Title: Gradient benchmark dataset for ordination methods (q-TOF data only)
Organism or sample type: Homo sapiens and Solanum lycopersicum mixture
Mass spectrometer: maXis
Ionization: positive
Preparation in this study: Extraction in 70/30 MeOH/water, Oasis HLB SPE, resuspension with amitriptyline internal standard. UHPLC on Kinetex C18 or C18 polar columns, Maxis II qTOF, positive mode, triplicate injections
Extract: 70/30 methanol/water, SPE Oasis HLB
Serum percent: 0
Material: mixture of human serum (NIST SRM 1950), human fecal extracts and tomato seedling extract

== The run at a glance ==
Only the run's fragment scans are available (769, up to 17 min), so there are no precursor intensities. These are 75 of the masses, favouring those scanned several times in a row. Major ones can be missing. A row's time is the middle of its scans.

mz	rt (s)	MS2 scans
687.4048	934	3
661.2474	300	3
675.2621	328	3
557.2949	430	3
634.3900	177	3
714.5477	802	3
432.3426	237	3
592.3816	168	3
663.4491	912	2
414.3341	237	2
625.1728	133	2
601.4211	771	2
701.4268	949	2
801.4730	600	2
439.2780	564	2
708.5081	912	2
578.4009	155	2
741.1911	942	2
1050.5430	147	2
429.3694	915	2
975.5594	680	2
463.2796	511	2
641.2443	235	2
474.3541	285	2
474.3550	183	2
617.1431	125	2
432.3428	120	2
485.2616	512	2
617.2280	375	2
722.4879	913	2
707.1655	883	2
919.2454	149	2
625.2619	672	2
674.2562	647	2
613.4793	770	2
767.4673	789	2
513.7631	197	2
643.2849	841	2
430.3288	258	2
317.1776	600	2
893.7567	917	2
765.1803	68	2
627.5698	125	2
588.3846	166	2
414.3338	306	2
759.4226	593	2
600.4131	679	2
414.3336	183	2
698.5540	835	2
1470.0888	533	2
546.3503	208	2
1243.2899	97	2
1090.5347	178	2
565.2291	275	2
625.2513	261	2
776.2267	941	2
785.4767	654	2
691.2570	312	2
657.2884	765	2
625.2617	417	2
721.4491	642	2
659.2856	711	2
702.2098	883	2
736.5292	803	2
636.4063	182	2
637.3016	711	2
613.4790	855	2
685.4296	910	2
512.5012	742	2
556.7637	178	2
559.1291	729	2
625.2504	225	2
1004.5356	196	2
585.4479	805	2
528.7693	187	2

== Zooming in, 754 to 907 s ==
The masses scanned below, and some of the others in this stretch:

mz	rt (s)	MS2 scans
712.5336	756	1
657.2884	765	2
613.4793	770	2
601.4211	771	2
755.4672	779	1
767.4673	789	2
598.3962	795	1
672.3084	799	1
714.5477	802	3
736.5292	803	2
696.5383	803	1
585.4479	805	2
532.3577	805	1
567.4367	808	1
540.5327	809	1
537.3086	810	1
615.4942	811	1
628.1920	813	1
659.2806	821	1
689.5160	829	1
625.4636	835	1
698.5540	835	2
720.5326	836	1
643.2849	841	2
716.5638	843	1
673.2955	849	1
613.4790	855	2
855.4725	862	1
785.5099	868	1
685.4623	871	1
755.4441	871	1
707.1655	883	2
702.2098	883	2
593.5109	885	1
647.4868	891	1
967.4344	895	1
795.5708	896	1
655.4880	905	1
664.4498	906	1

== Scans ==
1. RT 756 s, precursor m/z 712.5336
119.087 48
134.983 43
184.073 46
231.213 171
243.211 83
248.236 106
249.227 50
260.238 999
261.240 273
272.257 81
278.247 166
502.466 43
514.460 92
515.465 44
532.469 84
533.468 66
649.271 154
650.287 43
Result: Ion C40H74NO9+, likely [M+H]+ of C40H73NO9; structure open. (p = 0.95).
Peak assignments: 533.468 = C38H61O+; 532.469 = C34H62NO3+ loss of C6H12O6; 514.460 = C34H60NO2+ loss of C6H14O7; 278.247 = C18H32NO+; 272.257 = C16H34NO2+; 260.238 = C18H30N+; 248.236 = C17H30N+; 243.211 = C18H27+

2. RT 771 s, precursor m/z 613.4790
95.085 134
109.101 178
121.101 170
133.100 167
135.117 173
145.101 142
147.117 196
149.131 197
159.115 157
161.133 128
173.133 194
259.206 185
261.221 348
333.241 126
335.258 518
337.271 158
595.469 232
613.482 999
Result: Ion C39H65O5+, likely [M+H]+ of C39H64O5; structure open. (p = 0.95).
Peak assignments: 613.482 = precursor; 595.469 = C39H63O4+ loss of H2O; 337.271 = C21H37O3+; 335.258 = C21H35O3+; 333.241 = C21H33O3+; 261.221 = C18H29O+; 259.206 = C18H27O+; 173.133 = C13H17+; 161.133 = C12H17+; 159.115 = C12H15+; 149.131 = C11H17+; 147.117 = C11H15+; 145.101 = C11H13+; 135.117 = C10H15+; 133.100 = C10H13+; 121.101 = C9H13+; 109.101 = C8H13+; 95.085 = C7H11+

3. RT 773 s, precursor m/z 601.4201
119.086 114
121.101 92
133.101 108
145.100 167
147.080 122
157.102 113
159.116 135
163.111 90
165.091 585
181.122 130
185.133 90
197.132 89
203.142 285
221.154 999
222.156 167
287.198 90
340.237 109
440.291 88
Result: Composition C40H57O4+; not identified further. (p = 1.00). Likely class: Prenol lipids.
Peak assignments: 340.237 = C23H32O2+•; 287.198 = C19H27O2+; 221.154 = C14H21O2+; 203.142 = C14H19O+; 197.132 = C15H17+; 185.133 = C14H17+; 181.122 = C11H17O2+; 165.091 = C10H13O2+; 163.111 = C11H15O+; 159.116 = C12H15+; 157.102 = C12H13+; 147.080 = C10H11O+; 145.100 = C11H13+; 133.101 = C10H13+; 121.101 = C9H13+; 119.086 = C9H11+

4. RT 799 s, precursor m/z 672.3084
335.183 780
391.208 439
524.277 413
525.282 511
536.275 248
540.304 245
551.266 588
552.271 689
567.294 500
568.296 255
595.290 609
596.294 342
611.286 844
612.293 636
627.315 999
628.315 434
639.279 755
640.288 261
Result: Losses from the precursor: CH4O to 640.288, C2H4O2 to 612.293. No confident formula. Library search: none.

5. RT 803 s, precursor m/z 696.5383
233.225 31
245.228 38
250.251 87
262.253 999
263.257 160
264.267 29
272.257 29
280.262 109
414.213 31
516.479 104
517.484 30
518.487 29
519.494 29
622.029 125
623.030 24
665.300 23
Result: Ion C40H74NO8+, likely [M+H]+ of C40H73NO8; structure open. (p = 0.97).
Peak assignments: 516.479 = C34H62NO2+ loss of C6H12O6; 280.262 = C18H34NO+; 262.253 = C18H32N+; 250.251 = C17H32N+

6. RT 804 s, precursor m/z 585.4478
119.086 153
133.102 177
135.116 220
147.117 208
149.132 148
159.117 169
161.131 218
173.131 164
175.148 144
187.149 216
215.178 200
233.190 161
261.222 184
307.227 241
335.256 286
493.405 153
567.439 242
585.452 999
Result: Composition C37H61O5+; not identified further. (p = 1.00). Likely class: Glycerolipids.
Peak assignments: 585.452 = precursor; 567.439 = C37H59O4+ loss of H2O; 493.405 = C34H53O2+ loss of C3H8O3; 335.256 = C21H35O3+; 307.227 = C19H31O3+; 261.222 = C18H29O+; 233.190 = C16H25O+; 215.178 = C16H23+; 187.149 = C14H19+; 175.148 = C13H19+; 173.131 = C13H17+; 159.117 = C12H15+; 149.132 = C11H17+; 147.117 = C11H15+; 135.116 = C10H15+; 133.102 = C10H13+; 119.086 = C9H11+

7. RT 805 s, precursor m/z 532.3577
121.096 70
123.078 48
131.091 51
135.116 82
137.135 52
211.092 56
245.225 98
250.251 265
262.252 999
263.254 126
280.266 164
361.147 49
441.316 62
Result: By mass alone: 135.116 C10H15+, 121.096 C4H13N2O2+. No confident formula. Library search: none.

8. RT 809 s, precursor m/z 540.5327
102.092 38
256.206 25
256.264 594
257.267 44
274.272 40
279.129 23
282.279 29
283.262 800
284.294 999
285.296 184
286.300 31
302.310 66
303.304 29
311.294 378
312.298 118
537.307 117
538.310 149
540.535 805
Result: Composition C34H70NO3+; not identified further. (p = 0.99).
Peak assignments: 540.535 = precursor; 311.294 = C20H39O2+; 284.294 = C18H38NO+; 283.262 = C18H35O2+; 274.272 = C16H36NO2+; 256.264 = C16H34NO+

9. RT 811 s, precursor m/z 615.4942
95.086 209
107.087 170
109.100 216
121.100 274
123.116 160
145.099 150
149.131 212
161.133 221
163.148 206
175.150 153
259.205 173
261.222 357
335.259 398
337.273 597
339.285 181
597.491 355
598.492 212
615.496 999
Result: Best ion formula, uncertain: C39H67O5+.
Peak assignments: 615.496 = precursor; 598.492 = C39H66O4+•; 337.273 = C21H37O3+; 335.259 = C21H35O3+; 261.222 = C18H29O+; 259.205 = C18H27O+; 163.148 = C12H19+; 161.133 = C12H17+; 123.116 = C9H15+; 121.100 = C9H13+; 109.100 = C8H13+; 95.086 = C7H11+

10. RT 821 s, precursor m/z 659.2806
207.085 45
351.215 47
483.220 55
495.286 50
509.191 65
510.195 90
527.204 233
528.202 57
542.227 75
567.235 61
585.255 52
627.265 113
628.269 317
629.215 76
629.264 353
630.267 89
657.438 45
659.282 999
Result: Best ion formula, uncertain: C37H40N4NaO6+.

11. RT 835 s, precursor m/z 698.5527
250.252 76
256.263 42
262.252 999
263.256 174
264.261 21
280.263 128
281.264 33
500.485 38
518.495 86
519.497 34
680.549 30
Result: Ion C40H76NO8+, likely [M+H]+ of C40H75NO8; structure open. (p = 0.99). Likely class: Sphingolipids.
Peak assignments: 518.495 = C34H64NO2+ loss of C6H12O6; 280.263 = C18H34NO+; 262.252 = C18H32N+; 256.263 = C16H34NO+; 250.252 = C17H32N+

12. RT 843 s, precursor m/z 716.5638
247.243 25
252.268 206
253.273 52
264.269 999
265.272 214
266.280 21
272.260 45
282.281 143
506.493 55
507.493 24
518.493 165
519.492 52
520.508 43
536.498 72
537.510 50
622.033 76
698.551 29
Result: Lipid HexCer 34:1;O3 (C40H77NO9, [M+H]+); chains and positions are not fixed. (p = 0.95).
Peak assignments: 536.498 = C34H66NO3+ loss of C6H12O6; 520.508 = C34H66NO2+ loss of C6H12O7; 519.492 = C38H63+; 518.493 = C34H64NO2+ loss of C6H14O7; 506.493 = C33H64NO2+; 264.269 = C18H34N+; 252.268 = C17H34N+

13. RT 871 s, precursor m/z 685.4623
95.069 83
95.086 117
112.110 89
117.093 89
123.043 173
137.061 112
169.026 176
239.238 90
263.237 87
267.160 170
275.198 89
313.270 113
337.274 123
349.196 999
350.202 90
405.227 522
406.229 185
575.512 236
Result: By mass alone: 95.086 C7H11+. No confident formula. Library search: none.

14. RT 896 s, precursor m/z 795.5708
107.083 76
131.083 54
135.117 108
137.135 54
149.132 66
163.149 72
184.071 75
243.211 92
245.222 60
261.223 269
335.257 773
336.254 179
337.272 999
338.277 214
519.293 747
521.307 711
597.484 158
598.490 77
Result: By mass alone: 163.149 C12H19+, 149.132 C11H17+, 135.117 C10H15+. No confident formula. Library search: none.

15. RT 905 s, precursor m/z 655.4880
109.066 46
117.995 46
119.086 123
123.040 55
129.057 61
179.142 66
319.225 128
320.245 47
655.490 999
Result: Best ion formula, uncertain: C39H68NaO6+.
Peak assignments: 655.490 = precursor; 179.142 = C12H19O+; 123.040 = C5H8NaO2+; 119.086 = C9H11+

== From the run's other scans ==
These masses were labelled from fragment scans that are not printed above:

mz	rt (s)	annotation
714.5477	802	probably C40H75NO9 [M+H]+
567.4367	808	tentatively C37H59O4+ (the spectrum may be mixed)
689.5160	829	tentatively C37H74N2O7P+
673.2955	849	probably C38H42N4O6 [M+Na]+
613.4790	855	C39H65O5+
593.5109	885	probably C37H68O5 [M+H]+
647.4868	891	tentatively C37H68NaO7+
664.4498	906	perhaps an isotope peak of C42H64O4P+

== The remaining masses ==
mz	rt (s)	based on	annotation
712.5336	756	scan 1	probably C40H73NO9 [M+H]+
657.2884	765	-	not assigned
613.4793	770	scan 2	probably C39H64O5 [M+H]+
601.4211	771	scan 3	C40H57O4+
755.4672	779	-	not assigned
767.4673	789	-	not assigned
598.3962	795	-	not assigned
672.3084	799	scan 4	not assigned
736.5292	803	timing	probably [M+Na]+ of the molecule that gives 714.5477 (C40H75NO9)
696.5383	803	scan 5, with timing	probably [M+H-H2O]+ of the molecule that gives 714.5477 (C40H75NO9)
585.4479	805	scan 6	C37H61O5+
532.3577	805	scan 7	not assigned
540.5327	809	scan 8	C34H70NO3+
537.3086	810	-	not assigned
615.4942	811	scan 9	tentatively C39H67O5+
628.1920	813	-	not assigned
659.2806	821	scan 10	tentatively C37H40N4NaO6+
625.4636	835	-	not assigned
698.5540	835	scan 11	probably C40H75NO8 [M+H]+
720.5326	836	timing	probably [M+Na]+ of the molecule that gives 698.5540 (C40H75NO8)
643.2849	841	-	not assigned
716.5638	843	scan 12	HexCer 34:1;O3, C40H77NO9 [M+H]+
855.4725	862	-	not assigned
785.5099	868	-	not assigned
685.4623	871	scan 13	not assigned
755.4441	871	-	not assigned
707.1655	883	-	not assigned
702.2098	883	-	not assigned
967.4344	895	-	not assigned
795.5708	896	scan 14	not assigned
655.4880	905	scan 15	tentatively C39H68NaO6+

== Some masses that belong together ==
- At 802 s, 3 masses probably come from one molecule, C40H75NO9: 714.5477 [M+H]+, 736.5292 [M+Na]+ and 696.5383 [M+H-H2O]+.
- At 835 s, 2 masses probably come from one molecule, C40H75NO8: 698.5540 [M+H]+ and 720.5326 [M+Na]+.